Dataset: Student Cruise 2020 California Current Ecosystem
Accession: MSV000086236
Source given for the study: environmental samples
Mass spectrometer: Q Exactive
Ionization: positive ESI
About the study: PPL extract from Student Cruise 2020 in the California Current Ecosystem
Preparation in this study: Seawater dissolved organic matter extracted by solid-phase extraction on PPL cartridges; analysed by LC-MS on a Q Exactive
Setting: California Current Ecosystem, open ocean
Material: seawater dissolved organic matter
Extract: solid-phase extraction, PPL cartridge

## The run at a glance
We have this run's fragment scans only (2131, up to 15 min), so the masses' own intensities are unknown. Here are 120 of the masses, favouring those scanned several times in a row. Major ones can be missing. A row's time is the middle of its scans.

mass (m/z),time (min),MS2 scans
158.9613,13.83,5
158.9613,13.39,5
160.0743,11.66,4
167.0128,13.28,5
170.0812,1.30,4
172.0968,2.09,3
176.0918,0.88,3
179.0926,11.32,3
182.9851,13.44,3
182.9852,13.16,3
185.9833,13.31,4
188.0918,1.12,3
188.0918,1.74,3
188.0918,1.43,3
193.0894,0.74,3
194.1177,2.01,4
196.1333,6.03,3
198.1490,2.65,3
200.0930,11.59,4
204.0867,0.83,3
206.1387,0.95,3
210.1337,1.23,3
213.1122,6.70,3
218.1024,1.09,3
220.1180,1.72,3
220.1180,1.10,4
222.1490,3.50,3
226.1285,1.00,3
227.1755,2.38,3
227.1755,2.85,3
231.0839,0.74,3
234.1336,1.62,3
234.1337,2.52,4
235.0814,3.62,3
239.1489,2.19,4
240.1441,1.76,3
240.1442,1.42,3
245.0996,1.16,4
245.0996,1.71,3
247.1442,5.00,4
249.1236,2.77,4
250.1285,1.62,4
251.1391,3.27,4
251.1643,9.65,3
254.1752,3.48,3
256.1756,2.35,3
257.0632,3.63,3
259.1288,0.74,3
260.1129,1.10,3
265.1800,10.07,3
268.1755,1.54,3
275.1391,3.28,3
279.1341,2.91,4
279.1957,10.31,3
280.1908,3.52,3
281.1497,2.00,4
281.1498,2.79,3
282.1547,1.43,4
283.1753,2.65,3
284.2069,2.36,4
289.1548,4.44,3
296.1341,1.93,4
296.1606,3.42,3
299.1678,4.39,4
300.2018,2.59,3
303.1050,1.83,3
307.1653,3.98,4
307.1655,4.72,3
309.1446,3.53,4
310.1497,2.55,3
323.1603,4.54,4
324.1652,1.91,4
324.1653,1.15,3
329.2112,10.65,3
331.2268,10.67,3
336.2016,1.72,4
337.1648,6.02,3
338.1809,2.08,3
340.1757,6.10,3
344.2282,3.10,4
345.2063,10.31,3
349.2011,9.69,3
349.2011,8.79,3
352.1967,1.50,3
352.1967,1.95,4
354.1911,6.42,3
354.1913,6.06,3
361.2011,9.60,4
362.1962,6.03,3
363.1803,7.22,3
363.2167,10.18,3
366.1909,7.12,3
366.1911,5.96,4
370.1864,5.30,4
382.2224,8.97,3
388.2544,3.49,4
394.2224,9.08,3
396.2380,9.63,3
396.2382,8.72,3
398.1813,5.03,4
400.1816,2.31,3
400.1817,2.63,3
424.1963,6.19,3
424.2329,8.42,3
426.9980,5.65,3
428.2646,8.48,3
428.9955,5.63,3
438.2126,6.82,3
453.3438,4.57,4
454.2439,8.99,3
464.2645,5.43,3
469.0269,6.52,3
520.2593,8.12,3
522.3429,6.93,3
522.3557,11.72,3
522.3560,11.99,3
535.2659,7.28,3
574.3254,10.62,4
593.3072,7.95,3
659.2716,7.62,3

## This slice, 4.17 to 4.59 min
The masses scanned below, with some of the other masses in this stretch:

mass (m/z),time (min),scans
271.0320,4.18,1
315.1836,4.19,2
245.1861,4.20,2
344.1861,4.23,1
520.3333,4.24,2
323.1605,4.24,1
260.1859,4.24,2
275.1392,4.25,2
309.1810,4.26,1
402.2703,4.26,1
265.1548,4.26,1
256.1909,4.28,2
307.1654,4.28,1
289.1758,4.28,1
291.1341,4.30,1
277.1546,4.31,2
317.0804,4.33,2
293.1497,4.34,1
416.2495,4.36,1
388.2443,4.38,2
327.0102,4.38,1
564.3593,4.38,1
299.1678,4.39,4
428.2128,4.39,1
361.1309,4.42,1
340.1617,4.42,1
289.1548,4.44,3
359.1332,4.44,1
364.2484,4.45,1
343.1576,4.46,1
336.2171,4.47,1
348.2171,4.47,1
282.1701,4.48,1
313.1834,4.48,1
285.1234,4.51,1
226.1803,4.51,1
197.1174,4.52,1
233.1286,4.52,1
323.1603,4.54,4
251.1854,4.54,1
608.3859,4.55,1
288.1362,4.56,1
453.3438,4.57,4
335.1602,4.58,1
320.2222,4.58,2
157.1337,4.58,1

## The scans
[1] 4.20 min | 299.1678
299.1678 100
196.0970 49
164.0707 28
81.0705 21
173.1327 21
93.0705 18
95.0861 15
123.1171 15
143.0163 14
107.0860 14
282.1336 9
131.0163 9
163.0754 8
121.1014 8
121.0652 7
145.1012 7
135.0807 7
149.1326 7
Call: Tentative composition C16H27O3S+. (p = 0.75).
Assigned peaks: m/z 81.0705 C6H9+; m/z 93.0705 C7H9+; m/z 95.0861 C7H11+; m/z 107.0860 C8H11+; m/z 121.0652 C8H9O+; m/z 121.1014 C9H13+; m/z 123.1171 C9H15+; m/z 131.0163 C5H7O2S+; m/z 135.0807 C9H11O+; m/z 143.0163 C6H7O2S+; m/z 149.1326 C11H17+; m/z 163.0754 C10H11O2+; m/z 173.1327 C13H17+; m/z 299.1678 C16H27O3S+ (precursor)

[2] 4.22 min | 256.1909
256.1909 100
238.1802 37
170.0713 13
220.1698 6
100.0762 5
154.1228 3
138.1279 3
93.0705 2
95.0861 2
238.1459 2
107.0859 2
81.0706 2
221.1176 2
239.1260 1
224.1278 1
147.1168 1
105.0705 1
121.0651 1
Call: C14H26NO3+; most likely C14H25NO3 as [M+H]+. No structure assigned. (p = 0.70).
Assigned peaks: m/z 81.0706 C6H9+; m/z 93.0705 C7H9+; m/z 95.0861 C7H11+; m/z 100.0762 C5H10NO+; m/z 107.0859 C8H11+; m/z 138.1279 C9H16N+; m/z 154.1228 C9H16NO+; m/z 220.1698 C14H22NO+ (loss of 2 H2O); m/z 238.1802 C14H24NO2+ (loss of H2O); m/z 256.1909 C14H26NO3+ (precursor)

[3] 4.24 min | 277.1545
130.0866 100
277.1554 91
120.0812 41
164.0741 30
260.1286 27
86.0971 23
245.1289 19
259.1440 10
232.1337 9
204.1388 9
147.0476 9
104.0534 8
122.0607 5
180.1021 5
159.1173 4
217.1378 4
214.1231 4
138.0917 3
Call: Tentative composition C15H21N2O3+. (p = 0.81).
Assigned peaks: m/z 86.0971 C5H12N+; m/z 120.0812 C8H10N+; m/z 122.0607 C7H8NO+; m/z 130.0866 C6H12NO2+; m/z 159.1173 C12H15+; m/z 180.1021 C10H14NO2+ (loss of C5H7NO); m/z 204.1388 C13H18NO+ (loss of C2H3NO2); m/z 232.1337 C14H18NO2+ (loss of CH3NO); m/z 245.1289 C14H17N2O2+ (loss of CH4O); m/z 260.1286 C15H18NO3+ (loss of NH3); m/z 277.1554 C15H21N2O3+ (precursor)

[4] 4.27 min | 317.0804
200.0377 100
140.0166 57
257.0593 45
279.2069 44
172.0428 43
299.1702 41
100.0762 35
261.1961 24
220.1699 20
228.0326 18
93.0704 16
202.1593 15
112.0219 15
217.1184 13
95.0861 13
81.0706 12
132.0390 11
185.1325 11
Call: C12H17N2O6S+; most likely C12H16N2O6S as [M+H]+. No structure assigned. A better scan would help confirm this. (p = 0.81).
Assigned peaks: m/z 81.0706 C6H9+; m/z 93.0704 C7H9+; m/z 95.0861 C7H11+; m/z 100.0762 C5H10NO+; m/z 112.0219 C5H6NS+; m/z 140.0166 C6H6NOS+; m/z 172.0428 C7H10NO2S+; m/z 200.0377 C8H10NO3S+; m/z 217.1184 C9H17N2O4+ (loss of C3O2S); m/z 228.0326 C9H10NO4S+ (loss of C3H7NO2); m/z 257.0593 C10H13N2O4S+ (loss of C2H4O2)

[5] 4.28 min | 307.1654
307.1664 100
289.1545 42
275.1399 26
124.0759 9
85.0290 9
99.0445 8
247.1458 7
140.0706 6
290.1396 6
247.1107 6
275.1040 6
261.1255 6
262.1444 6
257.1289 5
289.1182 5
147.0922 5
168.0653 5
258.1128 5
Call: Ion formula C16H23N2O4+; adduct and structure open. (p = 0.98).
Assigned peaks: m/z 85.0290 C4H5O2+; m/z 99.0445 C5H7O2+; m/z 124.0759 C7H10NO+; m/z 140.0706 C7H10NO2+; m/z 147.0922 C9H11N2+; m/z 168.0653 C8H10NO3+; m/z 247.1458 C14H19N2O2+ (loss of C2H4O2); m/z 257.1289 C15H17N2O2+; m/z 258.1128 C15H16NO3+; m/z 262.1444 C15H20NO3+ (loss of CH3NO); m/z 275.1399 C15H19N2O3+ (loss of CH4O); m/z 290.1396 C16H20NO4+ (loss of NH3); m/z 307.1664 C16H23N2O4+ (precursor)

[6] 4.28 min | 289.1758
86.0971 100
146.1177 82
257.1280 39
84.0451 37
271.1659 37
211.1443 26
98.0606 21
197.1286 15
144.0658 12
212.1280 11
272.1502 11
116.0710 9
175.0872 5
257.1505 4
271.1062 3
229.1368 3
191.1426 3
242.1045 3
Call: C13H25N2O5+; most likely C13H24N2O5 as [M+H]+. No structure assigned. (p = 0.98). Class: Carboxylic acids and derivatives.
Assigned peaks: m/z 84.0451 C4H6NO+; m/z 86.0971 C5H12N+; m/z 98.0606 C5H8NO+; m/z 116.0710 C5H10NO2+; m/z 144.0658 C6H10NO3+; m/z 146.1177 C7H16NO2+; m/z 175.0872 C10H11N2O+; m/z 197.1286 C10H17N2O2+ (loss of C3H8O3); m/z 211.1443 C11H19N2O2+ (loss of C2H6O3); m/z 212.1280 C11H18NO3+ (loss of C2H7NO2); m/z 257.1505 C12H21N2O4+ (loss of CH4O); m/z 271.1659 C13H23N2O4+ (loss of H2O); m/z 272.1502 C13H22NO5+ (loss of NH3)

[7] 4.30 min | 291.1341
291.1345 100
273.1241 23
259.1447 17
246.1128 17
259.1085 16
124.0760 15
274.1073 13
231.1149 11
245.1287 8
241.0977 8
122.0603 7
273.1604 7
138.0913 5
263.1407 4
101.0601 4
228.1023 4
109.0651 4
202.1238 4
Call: Ion formula C15H19N2O4+; adduct and structure open. (p = 0.99).
Assigned peaks: m/z 101.0601 C5H9O2+; m/z 109.0651 C7H9O+; m/z 122.0603 C7H8NO+; m/z 124.0760 C7H10NO+; m/z 138.0913 C8H12NO+; m/z 202.1238 C13H16NO+ (loss of C2H3NO3); m/z 228.1023 C14H14NO2+ (loss of CH5NO2); m/z 241.0977 C14H13N2O2+; m/z 245.1287 C14H17N2O2+ (loss of CH2O2); m/z 246.1128 C14H16NO3+ (loss of CH3NO); m/z 259.1085 C14H15N2O3+ (loss of CH4O); m/z 263.1407 C14H19N2O3+ (loss of CO); m/z 273.1241 C15H17N2O3+ (loss of H2O); m/z 291.1345 C15H19N2O4+ (precursor)

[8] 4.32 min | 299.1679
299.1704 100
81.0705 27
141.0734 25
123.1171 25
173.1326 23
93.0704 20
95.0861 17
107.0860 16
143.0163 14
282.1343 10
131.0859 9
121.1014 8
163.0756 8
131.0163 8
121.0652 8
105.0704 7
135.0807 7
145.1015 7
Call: Tentative composition C16H27O3S+. A better scan would help confirm this. (p = 0.71).
Assigned peaks: m/z 81.0705 C6H9+; m/z 93.0704 C7H9+; m/z 95.0861 C7H11+; m/z 105.0704 C8H9+; m/z 107.0860 C8H11+; m/z 121.0652 C8H9O+; m/z 121.1014 C9H13+; m/z 123.1171 C9H15+; m/z 131.0163 C5H7O2S+; m/z 131.0859 C10H11+; m/z 135.0807 C9H11O+; m/z 141.0734 C8H13S+; m/z 143.0163 C6H7O2S+; m/z 163.0756 C10H11O2+; m/z 173.1326 C13H17+; m/z 299.1704 C16H27O3S+ (precursor)

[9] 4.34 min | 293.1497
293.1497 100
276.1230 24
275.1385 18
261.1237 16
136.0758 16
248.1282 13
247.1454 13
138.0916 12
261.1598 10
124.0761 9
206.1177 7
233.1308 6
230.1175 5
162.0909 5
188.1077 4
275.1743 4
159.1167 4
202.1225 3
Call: C15H21N2O4+; most likely C15H20N2O4 as [M+H]+. No structure assigned. (p = 0.71).
Chance of each structure for C15H20N2O4 [M+H]+: Epiderstatin, CC1CC(C)C(O)=NC1=CC(=O)CC1CC(=O)N=C(O)C1 42%; CC1CC(C)C(O)=C(C(=N)CC2CC(=O)NC(=O)C2)C1=O 12%; CC1(C)CC(=O)C(C(=N)CC2CC(=O)NC(=O)C2)=C(O)C1 9%; Bripiodionen, CC(C)C1OC(=C2C(=O)C(CC(N)=O)N=C2O)C=CC1C 8%; not listed 29%
Assigned peaks: m/z 124.0761 C7H10NO+; m/z 136.0758 C8H10NO+; m/z 138.0916 C8H12NO+; m/z 159.1167 C12H15+; m/z 188.1077 C12H14NO+; m/z 202.1225 C13H16NO+ (loss of C2H5NO3); m/z 206.1177 C12H16NO2+ (loss of C3H5NO2); m/z 230.1175 C14H16NO2+ (loss of CH5NO2); m/z 247.1454 C14H19N2O2+ (loss of CH2O2); m/z 248.1282 C14H18NO3+ (loss of CH3NO); m/z 261.1237 C14H17N2O3+ (loss of CH4O); m/z 293.1497 C15H21N2O4+ (precursor)

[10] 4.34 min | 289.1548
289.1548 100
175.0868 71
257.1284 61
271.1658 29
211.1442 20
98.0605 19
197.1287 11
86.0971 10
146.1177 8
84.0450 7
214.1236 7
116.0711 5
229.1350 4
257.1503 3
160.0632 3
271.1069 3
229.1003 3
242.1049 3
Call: C16H21N2O3+; most likely C16H20N2O3 as [M+H]+. No structure assigned. (p = 0.84).
Assigned peaks: m/z 84.0450 C4H6NO+; m/z 86.0971 C5H12N+; m/z 98.0605 C5H8NO+; m/z 116.0711 C5H10NO2+; m/z 146.1177 C7H16NO2+; m/z 175.0868 C10H11N2O+; m/z 197.1287 C10H17N2O2+ (loss of C6H4O); m/z 214.1236 C14H16NO+ (loss of C2H5NO2); m/z 229.1350 C14H17N2O+ (loss of C2H4O2); m/z 289.1548 C16H21N2O3+ (precursor)

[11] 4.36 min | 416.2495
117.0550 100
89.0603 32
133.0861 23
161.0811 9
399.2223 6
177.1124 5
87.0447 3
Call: [M+NH4]+ of C17H34O10; a weak lead is COC(=O)COCCOCCOCCOCCOCCOCCOCCO or something close to it. (p = 0.52). Class: Carboxylic acids and derivatives.
Chance of each structure for C17H34O10 [M+NH4]+: COC(=O)COCCOCCOCCOCCOCCOCCOCCO 38%; not listed 62%
Assigned peaks: m/z 89.0603 C4H9O2+; m/z 117.0550 C5H9O3+; m/z 161.0811 C7H13O4+; m/z 177.1124 C8H17O4+

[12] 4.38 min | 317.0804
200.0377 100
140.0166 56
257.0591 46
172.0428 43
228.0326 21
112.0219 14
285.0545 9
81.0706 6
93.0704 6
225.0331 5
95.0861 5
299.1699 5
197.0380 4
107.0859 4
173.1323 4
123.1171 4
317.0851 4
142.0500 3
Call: C12H17N2O6S+; most likely C12H16N2O6S as [M+H]+. No structure assigned. (p = 0.91). Class: Carboxylic acids and derivatives.
Assigned peaks: m/z 81.0706 C6H9+; m/z 93.0704 C7H9+; m/z 95.0861 C7H11+; m/z 107.0859 C8H11+; m/z 112.0219 C5H6NS+; m/z 140.0166 C6H6NOS+; m/z 172.0428 C7H10NO2S+; m/z 197.0380 C8H9N2O2S+; m/z 200.0377 C8H10NO3S+; m/z 225.0331 C9H9N2O3S+ (loss of C3H8O3); m/z 228.0326 C9H10NO4S+ (loss of C3H7NO2); m/z 257.0591 C10H13N2O4S+ (loss of C2H4O2); m/z 285.0545 C11H13N2O5S+ (loss of CH4O); m/z 317.0851 C12H17N2O6S+ (precursor)

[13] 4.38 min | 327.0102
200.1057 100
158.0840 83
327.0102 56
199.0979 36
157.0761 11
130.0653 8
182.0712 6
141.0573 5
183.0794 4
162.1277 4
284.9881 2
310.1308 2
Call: No annotation.

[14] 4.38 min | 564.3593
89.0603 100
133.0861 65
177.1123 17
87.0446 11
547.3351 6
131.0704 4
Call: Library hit: dodecaethylene glycol; C24H50O13; [M+NH4]+; OCCOCCOCCOCCOCCOCCOCCOCCOCCOCCOCCOCCO. Belongs to Organic oxygen compounds > Organooxygen compounds.
Assigned peaks: m/z 87.0446 C4H7O2+; m/z 89.0603 C4H9O2+ (piece *CCOCCO); m/z 131.0704 C6H11O3+; m/z 177.1123 C8H17O4+ (piece *CCOCCOCCOCCO); m/z 547.3351 C24H51O13+ (loss of NH3)

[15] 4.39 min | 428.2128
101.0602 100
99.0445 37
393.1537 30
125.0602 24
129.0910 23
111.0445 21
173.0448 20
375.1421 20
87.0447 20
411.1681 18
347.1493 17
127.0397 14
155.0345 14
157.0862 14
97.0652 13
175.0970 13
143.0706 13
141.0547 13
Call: C17H34NO11+; most likely C17H30O11 as [M+NH4]+. No structure assigned. (p = 0.89).
Assigned peaks: m/z 87.0447 C4H7O2+; m/z 97.0652 C6H9O+; m/z 99.0445 C5H7O2+; m/z 101.0602 C5H9O2+; m/z 111.0445 C6H7O2+; m/z 125.0602 C7H9O2+; m/z 127.0397 C6H7O3+; m/z 129.0910 C7H13O2+; m/z 141.0547 C7H9O3+; m/z 143.0706 C7H11O3+; m/z 155.0345 C7H7O4+; m/z 157.0862 C8H13O3+; m/z 173.0448 C7H9O5+; m/z 175.0970 C8H15O4+

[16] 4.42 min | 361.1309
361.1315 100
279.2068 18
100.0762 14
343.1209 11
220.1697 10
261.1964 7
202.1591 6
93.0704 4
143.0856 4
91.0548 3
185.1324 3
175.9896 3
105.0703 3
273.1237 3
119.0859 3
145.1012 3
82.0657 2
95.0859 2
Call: Neutral losses: H2O to 343.1209. Low-mass fragments fit 143.0856 C11H11+, 119.0859 C9H11+, 105.0703 C8H9+, 100.0762 C5H10NO+, 95.0859 C7H11+, 93.0704 C7H9+, 91.0548 C7H7+, 82.0657 C5H8N+. Often a marker: 91.0548 (benzyl or tropylium); isomers are possible.

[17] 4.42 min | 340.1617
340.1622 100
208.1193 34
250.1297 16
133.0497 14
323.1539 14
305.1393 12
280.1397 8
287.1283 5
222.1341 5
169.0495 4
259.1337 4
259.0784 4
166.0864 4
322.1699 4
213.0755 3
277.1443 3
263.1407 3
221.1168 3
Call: Tentative composition C13H26NO9+. A better scan would help confirm this. (p = 0.60).
Assigned peaks: m/z 133.0497 C5H9O4+; m/z 166.0864 C9H12NO2+; m/z 169.0495 C8H9O4+; m/z 208.1193 C8H18NO5+; m/z 222.1341 C9H20NO5+; m/z 250.1297 C10H20NO6+ (loss of C3H6O3); m/z 280.1397 C11H22NO7+ (loss of C2H4O2); m/z 340.1622 C13H26NO9+ (precursor)

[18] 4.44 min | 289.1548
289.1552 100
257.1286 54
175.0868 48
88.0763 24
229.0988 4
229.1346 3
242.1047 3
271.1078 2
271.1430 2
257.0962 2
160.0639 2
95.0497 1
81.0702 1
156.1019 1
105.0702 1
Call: [M+H]+ of C16H20N2O3; best candidate, uncertain: COC(=O)c1ccc(C)cc1C1=NC(C)(C(C)C)C(=O)N1. (p = 0.53).
Chance of each structure for C16H20N2O3 [M+H]+: COC(=O)c1ccc(C)cc1C1=NC(C)(C(C)C)C(=O)N1 53%; Rollipyrrole, C=CC1=C(C)C(=O)NC1(C=C1NC(=O)C(CC)=C1C)OC 7%; Imazamethabenz methyl (meta), COC(=O)c1cc(C)ccc1C1=NC(C)(C(C)C)C(=O)N1 6%; COc1ncnc2c1CCC1C(C)C(=O)C(=CO)CC21C 4%; not listed 30%
Assigned peaks: m/z 88.0763 C4H10NO+; m/z 175.0868 C10H11N2O+; m/z 229.0988 C13H13N2O2+ (loss of C3H8O); m/z 229.1346 C14H17N2O+ (loss of C2H4O2); m/z 257.1286 C15H17N2O2+ (loss of CH4O); m/z 289.1552 C16H21N2O3+ (precursor)

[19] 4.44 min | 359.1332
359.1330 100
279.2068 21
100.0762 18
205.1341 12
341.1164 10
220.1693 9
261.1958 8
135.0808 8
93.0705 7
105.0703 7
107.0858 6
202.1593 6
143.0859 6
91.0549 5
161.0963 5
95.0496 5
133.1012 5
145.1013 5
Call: Low-mass fragments fit 161.0963 C11H13O+, 143.0859 C11H11+, 135.0808 C9H11O+, 107.0858 C8H11+, 105.0703 C8H9+, 100.0762 C5H10NO+, 95.0496 C6H7O+, 93.0705 C7H9+, 91.0549 C7H7+. Often a marker: 91.0549 (benzyl or tropylium); isomers are possible.

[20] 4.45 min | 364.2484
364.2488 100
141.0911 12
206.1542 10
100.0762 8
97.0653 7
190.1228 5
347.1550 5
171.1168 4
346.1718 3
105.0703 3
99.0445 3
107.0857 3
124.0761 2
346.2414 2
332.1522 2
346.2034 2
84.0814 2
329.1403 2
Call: Ion formula C21H34NO4+; adduct and structure open. (p = 0.99).
Assigned peaks: m/z 84.0814 C5H10N+; m/z 97.0653 C6H9O+; m/z 99.0445 C5H7O2+; m/z 100.0762 C5H10NO+; m/z 105.0703 C8H9+; m/z 107.0857 C8H11+; m/z 124.0761 C7H10NO+; m/z 141.0911 C8H13O2+; m/z 171.1168 C13H15+; m/z 190.1228 C12H16NO+; m/z 206.1542 C13H20NO+; m/z 364.2488 C21H34NO4+ (precursor)

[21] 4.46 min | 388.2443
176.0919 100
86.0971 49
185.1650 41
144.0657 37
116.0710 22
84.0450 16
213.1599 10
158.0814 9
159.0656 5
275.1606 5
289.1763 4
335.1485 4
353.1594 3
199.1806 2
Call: C18H34N3O6+; most likely C18H33N3O6 as [M+H]+. No structure assigned. (p = 0.98). Class: Polypeptides.
Assigned peaks: m/z 84.0450 C4H6NO+; m/z 86.0971 C5H12N+; m/z 116.0710 C5H10NO2+; m/z 144.0657 C6H10NO3+; m/z 158.0814 C7H12NO3+; m/z 159.0656 C7H11O4+; m/z 176.0919 C7H14NO4+; m/z 185.1650 C10H21N2O+; m/z 213.1599 C11H21N2O2+; m/z 275.1606 C12H23N2O5+; m/z 289.1763 C13H25N2O5+ (loss of C5H9NO)

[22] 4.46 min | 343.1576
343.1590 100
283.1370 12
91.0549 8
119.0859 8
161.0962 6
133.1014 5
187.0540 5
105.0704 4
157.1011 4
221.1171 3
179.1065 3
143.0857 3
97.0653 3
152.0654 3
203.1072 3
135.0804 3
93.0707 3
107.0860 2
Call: Ranked ion formulas (unconfirmed): C17H27O5S+ 0.30. Neutral losses: C2H4O2 to 283.1370. Low-mass fragments fit 143.0857 C11H11+, 119.0859 C9H11+, 107.0860 C8H11+, 105.0704 C8H9+, 97.0653 C6H9O+, 93.0707 C7H9+, 91.0549 C7H7+. Often a marker: 91.0549 (benzyl or tropylium); isomers are possible.

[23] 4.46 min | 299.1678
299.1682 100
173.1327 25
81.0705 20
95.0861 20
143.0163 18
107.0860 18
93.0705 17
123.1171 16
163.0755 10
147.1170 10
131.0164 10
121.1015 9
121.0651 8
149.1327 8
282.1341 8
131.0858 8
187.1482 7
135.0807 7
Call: Tentative composition C16H27O3S+. (p = 0.75).
Assigned peaks: m/z 81.0705 C6H9+; m/z 93.0705 C7H9+; m/z 95.0861 C7H11+; m/z 107.0860 C8H11+; m/z 121.0651 C8H9O+; m/z 121.1015 C9H13+; m/z 123.1171 C9H15+; m/z 131.0164 C5H7O2S+; m/z 131.0858 C10H11+; m/z 135.0807 C9H11O+; m/z 143.0163 C6H7O2S+; m/z 147.1170 C11H15+; m/z 149.1327 C11H17+; m/z 163.0755 C10H11O2+; m/z 173.1327 C13H17+; m/z 187.1482 C14H19+; m/z 299.1682 C16H27O3S+ (precursor)

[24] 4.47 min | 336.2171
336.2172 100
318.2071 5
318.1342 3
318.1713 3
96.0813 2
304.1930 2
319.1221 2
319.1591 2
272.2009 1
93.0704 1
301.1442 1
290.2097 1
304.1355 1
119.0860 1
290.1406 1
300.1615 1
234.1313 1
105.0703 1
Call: Ion formula C19H30NO4+; adduct and structure open. (p = 0.90).
Assigned peaks: m/z 93.0704 C7H9+; m/z 96.0813 C6H10N+; m/z 105.0703 C8H9+; m/z 119.0860 C9H11+; m/z 318.2071 C19H28NO3+ (loss of H2O); m/z 336.2172 C19H30NO4+ (precursor)

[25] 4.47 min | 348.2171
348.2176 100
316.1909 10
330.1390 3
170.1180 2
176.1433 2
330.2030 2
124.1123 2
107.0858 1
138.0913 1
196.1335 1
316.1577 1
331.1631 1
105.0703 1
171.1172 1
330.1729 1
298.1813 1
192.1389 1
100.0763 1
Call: Ion formula C20H30NO4+; adduct and structure open. (p = 1.00).
Assigned peaks: m/z 100.0763 C5H10NO+; m/z 105.0703 C8H9+; m/z 107.0858 C8H11+; m/z 124.1123 C8H14N+; m/z 138.0913 C8H12NO+; m/z 170.1180 C9H16NO2+; m/z 171.1172 C13H15+; m/z 176.1433 C12H18N+; m/z 192.1389 C12H18NO+; m/z 196.1335 C11H18NO2+; m/z 298.1813 C19H24NO2+; m/z 316.1909 C19H26NO3+ (loss of CH4O); m/z 348.2176 C20H30NO4+ (precursor)

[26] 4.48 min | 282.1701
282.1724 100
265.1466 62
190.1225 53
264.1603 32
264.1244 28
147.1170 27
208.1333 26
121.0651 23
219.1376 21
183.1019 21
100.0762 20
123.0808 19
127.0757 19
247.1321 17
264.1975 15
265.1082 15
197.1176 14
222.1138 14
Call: Ion formula C15H24NO4+; adduct and structure open. (p = 1.00).
Assigned peaks: m/z 121.0651 C8H9O+; m/z 123.0808 C8H11O+; m/z 127.0757 C7H11O2+; m/z 147.1170 C11H15+; m/z 183.1019 C10H15O3+ (loss of C5H9NO); m/z 190.1225 C12H16NO+ (loss of C3H8O3); m/z 197.1176 C11H17O3+ (loss of C4H7NO); m/z 208.1333 C12H18NO2+ (loss of C3H6O2); m/z 222.1138 C12H16NO3+ (loss of C3H8O); m/z 264.1603 C15H22NO3+ (loss of H2O); m/z 282.1724 C15H24NO4+ (precursor)

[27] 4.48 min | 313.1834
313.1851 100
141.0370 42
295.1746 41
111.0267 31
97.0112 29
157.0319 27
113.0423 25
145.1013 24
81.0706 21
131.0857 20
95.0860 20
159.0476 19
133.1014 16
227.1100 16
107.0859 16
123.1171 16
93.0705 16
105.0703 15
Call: Level 4: C17H29O3S+.
Assigned peaks: m/z 81.0706 C6H9+; m/z 93.0705 C7H9+; m/z 95.0860 C7H11+; m/z 97.0112 C5H5S+; m/z 105.0703 C8H9+; m/z 107.0859 C8H11+; m/z 111.0267 C6H7S+; m/z 113.0423 C6H9S+; m/z 123.1171 C9H15+; m/z 131.0857 C10H11+; m/z 141.0370 C7H9OS+; m/z 157.0319 C7H9O2S+; m/z 159.0476 C7H11O2S+; m/z 227.1100 C12H19O2S+ (loss of C5H10O); m/z 295.1746 C17H27O2S+ (loss of H2O); m/z 313.1851 C17H29O3S+ (precursor)

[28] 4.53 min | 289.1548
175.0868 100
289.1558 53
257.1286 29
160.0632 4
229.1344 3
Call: C16H21N2O3+; most likely C16H20N2O3 as [M+H]+. No structure assigned. A better scan would help confirm this. (p = 0.84).
Assigned peaks: m/z 175.0868 C10H11N2O+; m/z 257.1286 C15H17N2O2+ (loss of CH4O); m/z 289.1558 C16H21N2O3+ (precursor)

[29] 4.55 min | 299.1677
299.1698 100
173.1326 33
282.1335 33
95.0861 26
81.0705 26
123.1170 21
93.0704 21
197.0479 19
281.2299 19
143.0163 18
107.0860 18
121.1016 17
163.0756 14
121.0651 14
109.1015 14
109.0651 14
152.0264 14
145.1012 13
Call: Tentative composition C16H27O3S+. (p = 0.75).
Assigned peaks: m/z 81.0705 C6H9+; m/z 93.0704 C7H9+; m/z 95.0861 C7H11+; m/z 107.0860 C8H11+; m/z 109.0651 C7H9O+; m/z 109.1015 C8H13+; m/z 121.0651 C8H9O+; m/z 121.1016 C9H13+; m/z 123.1170 C9H15+; m/z 143.0163 C6H7O2S+; m/z 163.0756 C10H11O2+; m/z 173.1326 C13H17+; m/z 299.1698 C16H27O3S+ (precursor)

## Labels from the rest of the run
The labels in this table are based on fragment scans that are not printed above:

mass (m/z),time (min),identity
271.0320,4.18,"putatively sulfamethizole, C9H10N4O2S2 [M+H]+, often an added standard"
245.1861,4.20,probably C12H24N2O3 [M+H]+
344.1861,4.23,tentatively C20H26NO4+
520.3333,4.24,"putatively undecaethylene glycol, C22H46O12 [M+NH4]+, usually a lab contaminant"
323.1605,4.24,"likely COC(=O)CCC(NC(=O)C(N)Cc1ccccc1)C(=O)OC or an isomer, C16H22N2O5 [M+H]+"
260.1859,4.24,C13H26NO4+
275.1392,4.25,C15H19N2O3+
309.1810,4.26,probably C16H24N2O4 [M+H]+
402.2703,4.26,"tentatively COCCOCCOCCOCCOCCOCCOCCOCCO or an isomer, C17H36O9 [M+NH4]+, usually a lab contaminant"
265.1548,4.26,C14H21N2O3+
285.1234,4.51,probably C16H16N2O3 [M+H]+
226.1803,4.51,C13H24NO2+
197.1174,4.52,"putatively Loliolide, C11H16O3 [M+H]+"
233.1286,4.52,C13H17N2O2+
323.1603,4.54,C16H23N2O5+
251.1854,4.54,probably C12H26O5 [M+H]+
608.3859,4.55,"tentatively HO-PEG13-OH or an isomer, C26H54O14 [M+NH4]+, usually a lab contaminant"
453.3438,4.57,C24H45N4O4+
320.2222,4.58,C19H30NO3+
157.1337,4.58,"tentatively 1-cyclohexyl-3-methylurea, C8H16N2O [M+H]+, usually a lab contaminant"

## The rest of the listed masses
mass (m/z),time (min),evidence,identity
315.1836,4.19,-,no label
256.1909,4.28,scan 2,probably C14H25NO3 [M+H]+
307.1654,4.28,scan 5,C16H23N2O4+
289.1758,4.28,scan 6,probably C13H24N2O5 [M+H]+
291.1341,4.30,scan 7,C15H19N2O4+
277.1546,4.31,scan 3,tentatively C15H21N2O3+
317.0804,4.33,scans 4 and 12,probably C12H16N2O6S [M+H]+
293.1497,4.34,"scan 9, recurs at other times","probably C15H20N2O4 [M+H]+ (perhaps background, or a peak's tail)"
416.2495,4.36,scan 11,"tentatively COC(=O)COCCOCCOCCOCCOCCOCCOCCO or an isomer, C17H34O10 [M+NH4]+, usually a lab contaminant"
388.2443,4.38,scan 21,probably C18H33N3O6 [M+H]+
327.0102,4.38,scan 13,no label
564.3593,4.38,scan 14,"putatively dodecaethylene glycol, C24H50O13 [M+NH4]+, usually a lab contaminant"
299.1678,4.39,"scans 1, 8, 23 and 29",tentatively C16H27O3S+
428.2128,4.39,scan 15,probably C17H30O11 [M+NH4]+
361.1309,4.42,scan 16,no label
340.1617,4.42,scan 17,tentatively C13H26NO9+
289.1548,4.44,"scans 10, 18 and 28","tentatively COC(=O)c1ccc(C)cc1C1=NC(C)(C(C)C)C(=O)N1, C16H20N2O3 [M+H]+"
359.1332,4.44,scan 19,no label
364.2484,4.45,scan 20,C21H34NO4+
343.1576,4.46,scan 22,no label
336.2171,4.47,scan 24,C19H30NO4+
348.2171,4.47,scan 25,C20H30NO4+
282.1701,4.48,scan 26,C15H24NO4+
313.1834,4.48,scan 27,C17H29O3S+
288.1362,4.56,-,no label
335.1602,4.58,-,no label